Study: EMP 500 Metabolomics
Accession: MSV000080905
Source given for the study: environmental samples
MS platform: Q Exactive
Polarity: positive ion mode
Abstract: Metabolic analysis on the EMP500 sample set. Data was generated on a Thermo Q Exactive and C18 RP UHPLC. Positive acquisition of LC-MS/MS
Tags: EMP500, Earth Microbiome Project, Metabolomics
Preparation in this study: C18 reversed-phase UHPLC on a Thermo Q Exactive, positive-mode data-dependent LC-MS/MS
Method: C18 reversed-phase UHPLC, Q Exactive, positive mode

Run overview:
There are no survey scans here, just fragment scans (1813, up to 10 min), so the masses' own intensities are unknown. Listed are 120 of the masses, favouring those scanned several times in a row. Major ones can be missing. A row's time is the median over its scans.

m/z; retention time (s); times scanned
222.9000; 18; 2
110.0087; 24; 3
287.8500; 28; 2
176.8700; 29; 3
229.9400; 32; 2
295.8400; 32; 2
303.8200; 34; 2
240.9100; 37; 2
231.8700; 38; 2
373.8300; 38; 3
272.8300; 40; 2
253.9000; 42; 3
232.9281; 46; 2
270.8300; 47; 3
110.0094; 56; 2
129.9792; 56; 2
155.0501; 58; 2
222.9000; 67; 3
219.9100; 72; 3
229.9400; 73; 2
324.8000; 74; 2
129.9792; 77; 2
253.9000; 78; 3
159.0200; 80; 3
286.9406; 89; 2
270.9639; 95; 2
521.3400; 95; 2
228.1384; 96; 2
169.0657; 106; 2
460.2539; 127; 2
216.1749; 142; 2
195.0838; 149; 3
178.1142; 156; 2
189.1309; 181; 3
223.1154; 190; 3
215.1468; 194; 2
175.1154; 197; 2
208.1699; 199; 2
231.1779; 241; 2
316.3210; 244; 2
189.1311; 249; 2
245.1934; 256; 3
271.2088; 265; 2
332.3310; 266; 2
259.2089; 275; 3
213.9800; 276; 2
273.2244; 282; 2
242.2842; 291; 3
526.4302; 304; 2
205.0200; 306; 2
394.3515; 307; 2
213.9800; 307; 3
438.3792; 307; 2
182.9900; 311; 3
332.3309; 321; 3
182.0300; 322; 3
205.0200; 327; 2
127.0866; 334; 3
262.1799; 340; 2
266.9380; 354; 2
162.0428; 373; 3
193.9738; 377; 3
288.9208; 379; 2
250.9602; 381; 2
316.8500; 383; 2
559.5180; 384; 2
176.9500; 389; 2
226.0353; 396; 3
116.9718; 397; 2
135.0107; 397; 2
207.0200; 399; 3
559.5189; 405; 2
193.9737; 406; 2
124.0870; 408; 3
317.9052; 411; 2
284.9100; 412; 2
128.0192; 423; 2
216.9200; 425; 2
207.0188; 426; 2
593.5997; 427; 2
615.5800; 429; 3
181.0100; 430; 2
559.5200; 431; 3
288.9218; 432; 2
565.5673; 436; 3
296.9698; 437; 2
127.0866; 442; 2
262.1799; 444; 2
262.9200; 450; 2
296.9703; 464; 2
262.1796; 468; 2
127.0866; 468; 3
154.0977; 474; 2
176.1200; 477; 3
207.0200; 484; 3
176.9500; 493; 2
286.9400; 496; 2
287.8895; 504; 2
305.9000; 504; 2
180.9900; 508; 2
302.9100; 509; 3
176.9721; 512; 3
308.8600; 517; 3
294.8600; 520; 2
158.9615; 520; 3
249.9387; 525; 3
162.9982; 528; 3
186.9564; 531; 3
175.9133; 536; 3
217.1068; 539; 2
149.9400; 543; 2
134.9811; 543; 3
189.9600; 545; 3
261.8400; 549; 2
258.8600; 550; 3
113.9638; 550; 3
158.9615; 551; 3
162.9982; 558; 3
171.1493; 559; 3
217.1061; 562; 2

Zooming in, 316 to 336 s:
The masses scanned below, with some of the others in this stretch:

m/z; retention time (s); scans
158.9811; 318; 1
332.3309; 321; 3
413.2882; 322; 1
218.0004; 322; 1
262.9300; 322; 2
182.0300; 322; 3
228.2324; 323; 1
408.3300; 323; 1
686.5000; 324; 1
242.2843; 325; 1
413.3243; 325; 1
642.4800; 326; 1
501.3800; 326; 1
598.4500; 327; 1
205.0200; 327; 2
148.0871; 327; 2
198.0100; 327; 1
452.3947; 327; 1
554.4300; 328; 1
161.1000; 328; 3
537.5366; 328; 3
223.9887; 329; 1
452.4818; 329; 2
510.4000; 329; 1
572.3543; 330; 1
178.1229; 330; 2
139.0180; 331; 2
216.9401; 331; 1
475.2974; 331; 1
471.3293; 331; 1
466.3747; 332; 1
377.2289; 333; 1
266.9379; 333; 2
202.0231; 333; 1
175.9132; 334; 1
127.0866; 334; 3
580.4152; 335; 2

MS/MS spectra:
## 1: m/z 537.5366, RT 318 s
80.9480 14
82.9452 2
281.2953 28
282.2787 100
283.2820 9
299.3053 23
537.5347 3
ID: Tentatively N-[2-(hexadecanoylamino)ethyl]hexadecanamide, CCCCCCCCCCCCCCCC(=O)NCCNC(=O)CCCCCCCCCCCCCCC or a related isomer (C34H68N2O2, [M+H]+). (p = 0.68).
Peaks:
  m/z 537.5347 C34H69N2O2+ (precursor)
  m/z 299.3053 C18H39N2O+
  m/z 282.2787 C18H36NO+
  m/z 281.2953 C18H37N2+

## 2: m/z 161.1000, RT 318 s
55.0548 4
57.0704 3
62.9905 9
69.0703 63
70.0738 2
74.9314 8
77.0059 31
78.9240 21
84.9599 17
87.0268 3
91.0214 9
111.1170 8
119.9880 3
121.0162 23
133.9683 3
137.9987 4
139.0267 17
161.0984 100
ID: Likely formula C8H16OS ([M+H]+, ion C8H17OS+). A better scan would help confirm this. (p = 0.78).
Chance of each structure for C8H16OS [M+H]+:
  1-sulfinyloctane, CCCCCCCC=S=O 0.20
  3-butyl-1-oxido-2,3,4,5-tetrahydrothiophen-1-ium, CCCCC1CC[S+]([O-])C1 0.04
  2,4,6-trimethylthiane 1-oxide, CC1CC(C)S(=O)C(C)C1 0.03
  not listed 0.73
Peaks:
  m/z 161.0984 C8H17OS+ (precursor)
  m/z 111.1170 C8H15+ (loss of H2OS)
  m/z 91.0214 C3H7OS+ (loss of C5H10)
  m/z 87.0268 C4H7S+ (loss of C4H10O)
  m/z 77.0059 C2H5OS+ (loss of C6H12)
  m/z 69.0703 C5H9+ (loss of C3H8OS)
  m/z 62.9905 CH3OS+ (loss of C7H14)
  m/z 57.0704 C4H9+
  m/z 55.0548 C4H7+

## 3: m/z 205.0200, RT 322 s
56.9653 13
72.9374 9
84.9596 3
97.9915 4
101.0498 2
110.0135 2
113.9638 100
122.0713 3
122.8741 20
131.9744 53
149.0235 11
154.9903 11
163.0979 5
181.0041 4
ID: Reads as inorganic or metal-containing ion. (p = 0.80)

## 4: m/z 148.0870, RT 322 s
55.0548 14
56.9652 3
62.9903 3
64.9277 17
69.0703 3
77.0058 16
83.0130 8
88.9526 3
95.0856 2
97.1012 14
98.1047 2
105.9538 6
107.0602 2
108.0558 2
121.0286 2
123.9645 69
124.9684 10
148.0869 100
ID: Tentative composition C8H10N3+. A better scan would help confirm this.

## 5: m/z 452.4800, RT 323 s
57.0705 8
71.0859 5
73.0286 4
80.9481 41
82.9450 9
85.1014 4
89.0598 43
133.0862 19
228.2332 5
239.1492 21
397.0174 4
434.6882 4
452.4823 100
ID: Formula: undetermined. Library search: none.

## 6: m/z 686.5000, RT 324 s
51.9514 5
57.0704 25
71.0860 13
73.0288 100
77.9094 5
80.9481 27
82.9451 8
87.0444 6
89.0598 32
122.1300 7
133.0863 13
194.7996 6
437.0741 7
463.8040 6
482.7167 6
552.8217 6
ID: Formula: undetermined. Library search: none.

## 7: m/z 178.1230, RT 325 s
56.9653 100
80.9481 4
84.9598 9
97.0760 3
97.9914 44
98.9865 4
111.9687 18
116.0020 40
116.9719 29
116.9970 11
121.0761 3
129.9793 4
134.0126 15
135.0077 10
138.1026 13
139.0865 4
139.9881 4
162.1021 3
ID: Composition C11H16NO+; not identified further. A better scan would help confirm this. Much of the strong signal is not assigned to this ion.

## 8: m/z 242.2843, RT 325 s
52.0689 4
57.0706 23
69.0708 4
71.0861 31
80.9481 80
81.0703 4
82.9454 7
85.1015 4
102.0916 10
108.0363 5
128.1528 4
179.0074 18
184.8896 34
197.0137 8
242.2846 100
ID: Composition C16H36N+; not identified further.

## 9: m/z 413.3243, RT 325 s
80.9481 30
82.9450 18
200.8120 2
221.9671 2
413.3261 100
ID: Composition C22H46NaO5+; not identified further. This ion alone may not settle the call.

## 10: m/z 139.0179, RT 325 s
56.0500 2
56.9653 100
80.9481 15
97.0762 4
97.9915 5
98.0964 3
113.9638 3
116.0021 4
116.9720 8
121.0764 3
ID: Reads as inorganic or metal-containing ion. (p = 0.80)

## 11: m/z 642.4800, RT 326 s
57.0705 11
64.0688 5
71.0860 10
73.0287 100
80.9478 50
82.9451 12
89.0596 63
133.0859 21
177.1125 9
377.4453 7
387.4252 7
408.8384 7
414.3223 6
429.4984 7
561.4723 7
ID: Likely formula C32H64O11 ([M+NH4]+, ion C32H68NO11+). (p = 0.94).
Chance of each structure for C32H64O11 [M+NH4]+:
  CCCCCCCCCCCCCOCCOCCOCCOCCOCCOCCOCCOCCOCCOC=O (in silico) 0.05
  CCCCCCCCCCCCCC(=O)OCCOCCOCCOCCOCCOCCOCCOCCOCCO 0.04
  CCCCCCCCCCCCOCCOCCOCCOCCOCCOCCOCCOCCOCCOC(C)=O 0.04
  not listed 0.87
Peaks:
  m/z 177.1125 C8H17O4+
  m/z 133.0859 C6H13O3+
  m/z 89.0596 C4H9O2+
  m/z 73.0287 C3H5O2+
  m/z 71.0860 C5H11+
  m/z 57.0705 C4H9+

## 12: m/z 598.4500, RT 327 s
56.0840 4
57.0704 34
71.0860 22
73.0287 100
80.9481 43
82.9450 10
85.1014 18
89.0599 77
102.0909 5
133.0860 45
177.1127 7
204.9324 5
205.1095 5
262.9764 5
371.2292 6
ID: Tentative composition C30H64NO10+. (p = 0.60).
Chance of each structure for C30H60O10 [M+NH4]+:
  CCCCCCCCCCCCCC(=O)OCCOCCOCCOCCOCCOCCOCCOCCO 0.16
  CCCCCCCCCCCCOCCOCCOCCOCCOCCOCCOCCOCCOC(C)=O 0.03
  not listed 0.81
Peaks:
  m/z 371.2292 C16H35O9+
  m/z 177.1127 C8H17O4+
  m/z 133.0860 C6H13O3+
  m/z 89.0599 C4H9O2+
  m/z 85.1014 C6H13+
  m/z 73.0287 C3H5O2+
  m/z 71.0860 C5H11+
  m/z 57.0704 C4H9+

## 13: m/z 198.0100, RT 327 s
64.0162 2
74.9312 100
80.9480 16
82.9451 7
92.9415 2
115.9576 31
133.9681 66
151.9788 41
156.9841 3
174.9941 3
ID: Reads as inorganic or metal-containing ion. (p = 0.80)

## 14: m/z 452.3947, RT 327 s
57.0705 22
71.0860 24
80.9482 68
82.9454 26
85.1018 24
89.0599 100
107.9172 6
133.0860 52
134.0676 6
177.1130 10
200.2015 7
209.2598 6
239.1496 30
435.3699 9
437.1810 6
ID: Likely formula C24H50O6 ([M+NH4]+, ion C24H54NO6+). (p = 0.86).
Chance of each structure for C24H50O6 [M+NH4]+:
  CCCCCCCCCCCCCCOCCOCCOCCOCCOCCO 0.44
  not listed 0.56
Peaks:
  m/z 435.3699 C24H51O6+ (loss of NH3)
  m/z 239.1496 C10H23O6+
  m/z 200.2015 C12H26NO+
  m/z 85.1018 C6H13+
  m/z 71.0860 C5H11+
  m/z 57.0705 C4H9+

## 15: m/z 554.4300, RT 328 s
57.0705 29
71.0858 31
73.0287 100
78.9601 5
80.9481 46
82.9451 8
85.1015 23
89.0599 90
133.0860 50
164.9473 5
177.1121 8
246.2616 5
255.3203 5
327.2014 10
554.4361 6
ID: Likely formula C28H56O9 ([M+NH4]+, ion C28H60NO9+). (p = 0.98).
Chance of each structure for C28H56O9 [M+NH4]+:
  CCCCCCCCCCCCCC(=O)OCCOCCOCCOCCOCCOCCOCCO 0.25
  not listed 0.75
Peaks:
  m/z 327.2014 C14H31O8+
  m/z 177.1121 C8H17O4+
  m/z 133.0860 C6H13O3+
  m/z 89.0599 C4H9O2+
  m/z 85.1015 C6H13+
  m/z 73.0287 C3H5O2+
  m/z 71.0858 C5H11+
  m/z 57.0705 C4H9+

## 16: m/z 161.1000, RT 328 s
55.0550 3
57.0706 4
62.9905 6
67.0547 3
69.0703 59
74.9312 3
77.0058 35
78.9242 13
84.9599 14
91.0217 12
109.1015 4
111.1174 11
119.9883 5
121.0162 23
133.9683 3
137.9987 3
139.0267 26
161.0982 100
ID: Likely formula C8H16OS ([M+H]+, ion C8H17OS+). A better scan would help confirm this. (p = 0.77).
Chance of each structure for C8H16OS [M+H]+:
  1-sulfinyloctane, CCCCCCCC=S=O 0.18
  3-butyl-1-oxido-2,3,4,5-tetrahydrothiophen-1-ium, CCCCC1CC[S+]([O-])C1 0.03
  2,4,6-trimethylthiane 1-oxide, CC1CC(C)S(=O)C(C)C1 0.03
  not listed 0.76
Peaks:
  m/z 161.0982 C8H17OS+ (precursor)
  m/z 111.1174 C8H15+ (loss of H2OS)
  m/z 109.1015 C8H13+
  m/z 91.0217 C3H7OS+ (loss of C5H10)
  m/z 77.0058 C2H5OS+ (loss of C6H12)
  m/z 69.0703 C5H9+ (loss of C3H8OS)
  m/z 67.0547 C5H7+
  m/z 62.9905 CH3OS+ (loss of C7H14)
  m/z 57.0706 C4H9+
  m/z 55.0550 C4H7+

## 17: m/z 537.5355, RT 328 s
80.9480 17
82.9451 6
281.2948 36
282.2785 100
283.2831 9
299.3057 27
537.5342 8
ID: [M+H]+ of C34H68N2O2; probably N-[2-(hexadecanoylamino)ethyl]hexadecanamide, CCCCCCCCCCCCCCCC(=O)NCCNC(=O)CCCCCCCCCCCCCCC or a near isomer. (p = 0.73).
Peaks:
  m/z 537.5342 C34H69N2O2+ (precursor)
  m/z 299.3057 C18H39N2O+
  m/z 282.2785 C18H36NO+
  m/z 281.2948 C18H37N2+

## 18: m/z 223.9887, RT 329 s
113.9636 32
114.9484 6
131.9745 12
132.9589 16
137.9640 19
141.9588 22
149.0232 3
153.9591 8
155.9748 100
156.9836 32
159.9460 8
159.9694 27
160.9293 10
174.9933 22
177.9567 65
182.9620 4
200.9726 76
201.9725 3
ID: Reads as inorganic or metal-containing ion. (p = 0.80)

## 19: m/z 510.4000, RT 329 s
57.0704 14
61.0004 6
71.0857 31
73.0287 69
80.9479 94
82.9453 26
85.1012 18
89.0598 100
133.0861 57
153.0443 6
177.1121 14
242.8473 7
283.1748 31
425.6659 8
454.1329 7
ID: Likely formula C26H52O8 ([M+NH4]+, ion C26H56NO8+). (p = 0.95).
Chance of each structure for C26H52O8 [M+NH4]+:
  CCCCCCCCCCCCCOCCOCCOCCOCCOCCOCCOC=O (in silico) 0.05
  CCCCCCCCCCCCCC(=O)OCCOCCOCCOCCOCCOCCO 0.05
  not listed 0.90
Peaks:
  m/z 283.1748 C12H27O7+
  m/z 177.1121 C8H17O4+
  m/z 133.0861 C6H13O3+
  m/z 89.0598 C4H9O2+
  m/z 85.1012 C6H13+
  m/z 73.0287 C3H5O2+
  m/z 71.0857 C5H11+
  m/z 57.0704 C4H9+

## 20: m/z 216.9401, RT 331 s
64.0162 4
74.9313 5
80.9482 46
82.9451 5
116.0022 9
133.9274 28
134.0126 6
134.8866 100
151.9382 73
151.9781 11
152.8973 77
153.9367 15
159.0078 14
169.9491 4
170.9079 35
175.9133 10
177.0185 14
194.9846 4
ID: Reads as inorganic or metal-containing ion. (p = 0.65)

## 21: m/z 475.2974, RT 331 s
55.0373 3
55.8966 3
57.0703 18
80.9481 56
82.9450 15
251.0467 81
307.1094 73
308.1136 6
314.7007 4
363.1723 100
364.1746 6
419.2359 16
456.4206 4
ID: Tentatively bis(2,4-ditert-butylphenyl) hydrogen phosphate, CC(C)(C)c1ccc(OP(=O)(O)Oc2ccc(C(C)(C)C)cc2C(C)(C)C)c(C(C)(C)C)c1 (C28H43O4P, [M+H]+). (p = 0.56).
Chance of each structure for C28H43O4P [M+H]+:
  bis(2,4-ditert-butylphenyl) hydrogen phosphate, CC(C)(C)c1ccc(OP(=O)(O)Oc2ccc(C(C)(C)C)cc2C(C)(C)C)c(C(C)(C)C)c1 0.56
  not listed 0.44
Peaks:
  m/z 419.2359 C24H36O4P+ (loss of C4H8)
  m/z 363.1723 C20H28O4P+
  m/z 307.1094 C16H20O4P+
  m/z 251.0467 C12H12O4P+
  m/z 57.0703 C4H9+

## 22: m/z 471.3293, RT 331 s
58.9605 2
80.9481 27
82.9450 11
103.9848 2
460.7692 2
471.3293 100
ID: Tentative composition C24H48NaO7+. This ion alone may not settle the call.

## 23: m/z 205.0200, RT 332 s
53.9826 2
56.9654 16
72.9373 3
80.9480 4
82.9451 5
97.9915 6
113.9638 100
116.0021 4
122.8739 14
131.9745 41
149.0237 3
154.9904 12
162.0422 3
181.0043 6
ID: Reads as inorganic or metal-containing ion. (p = 0.80)

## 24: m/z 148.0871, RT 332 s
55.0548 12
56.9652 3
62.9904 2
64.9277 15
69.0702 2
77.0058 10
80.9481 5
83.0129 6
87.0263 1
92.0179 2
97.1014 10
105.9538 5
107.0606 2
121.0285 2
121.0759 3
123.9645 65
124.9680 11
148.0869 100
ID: Tentative composition C8H10N3+. A better scan would help confirm this.

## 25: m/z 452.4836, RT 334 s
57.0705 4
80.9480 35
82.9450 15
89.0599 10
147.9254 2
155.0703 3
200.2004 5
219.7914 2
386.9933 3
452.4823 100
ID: Tentative composition C30H62NO+.

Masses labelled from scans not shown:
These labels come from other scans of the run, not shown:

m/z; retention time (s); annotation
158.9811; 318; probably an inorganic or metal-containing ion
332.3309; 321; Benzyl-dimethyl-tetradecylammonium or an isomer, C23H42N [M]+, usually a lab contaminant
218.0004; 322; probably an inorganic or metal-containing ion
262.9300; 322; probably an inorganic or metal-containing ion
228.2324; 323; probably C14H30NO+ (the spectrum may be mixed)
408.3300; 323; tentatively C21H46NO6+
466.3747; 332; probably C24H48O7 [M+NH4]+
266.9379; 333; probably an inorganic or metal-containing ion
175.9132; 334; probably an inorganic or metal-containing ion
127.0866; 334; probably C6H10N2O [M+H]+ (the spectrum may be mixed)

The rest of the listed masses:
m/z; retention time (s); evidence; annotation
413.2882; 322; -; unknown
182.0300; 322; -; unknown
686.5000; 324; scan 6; unknown
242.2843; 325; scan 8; probably C16H36N+
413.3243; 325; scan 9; probably C22H46NaO5+
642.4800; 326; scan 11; probably C32H64O11 [M+NH4]+
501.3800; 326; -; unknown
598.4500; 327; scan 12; tentatively C30H64NO10+
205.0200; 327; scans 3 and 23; probably an inorganic or metal-containing ion
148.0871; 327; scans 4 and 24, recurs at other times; tentatively C8H10N3+ (perhaps background, or a peak's tail)
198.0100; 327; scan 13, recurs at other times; probably an inorganic or metal-containing ion (perhaps background, or a peak's tail)
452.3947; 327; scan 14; probably C24H50O6 [M+NH4]+
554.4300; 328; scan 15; probably C28H56O9 [M+NH4]+
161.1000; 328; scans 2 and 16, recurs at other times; probably C8H16OS [M+H]+ (perhaps background, or a peak's tail)
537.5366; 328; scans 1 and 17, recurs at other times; likely N-[2-(hexadecanoylamino)ethyl]hexadecanamide or an isomer, C34H68N2O2 [M+H]+, usually a lab contaminant (perhaps background, or a peak's tail)
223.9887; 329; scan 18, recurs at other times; probably an inorganic or metal-containing ion (perhaps background, or a peak's tail)
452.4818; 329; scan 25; tentatively C30H62NO+
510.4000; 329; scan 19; probably C26H52O8 [M+NH4]+
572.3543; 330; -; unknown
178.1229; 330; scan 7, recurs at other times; probably C11H16NO+ (the spectrum may be mixed) (perhaps background, or a peak's tail)
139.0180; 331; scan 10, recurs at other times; probably an inorganic or metal-containing ion (perhaps background, or a peak's tail)
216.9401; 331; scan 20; probably an inorganic or metal-containing ion
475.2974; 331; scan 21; tentatively bis(2,4-ditert-butylphenyl) hydrogen phosphate, C28H43O4P [M+H]+, usually a lab contaminant
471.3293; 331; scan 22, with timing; probably [M+Na]+ of the molecule that gives 466.3747 (C24H48O7)
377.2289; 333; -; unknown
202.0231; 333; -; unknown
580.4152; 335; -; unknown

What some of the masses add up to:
- At 332 s, 2 masses probably come from one molecule, C24H48O7: 466.3747 [M+NH4]+ and 471.3293 [M+Na]+.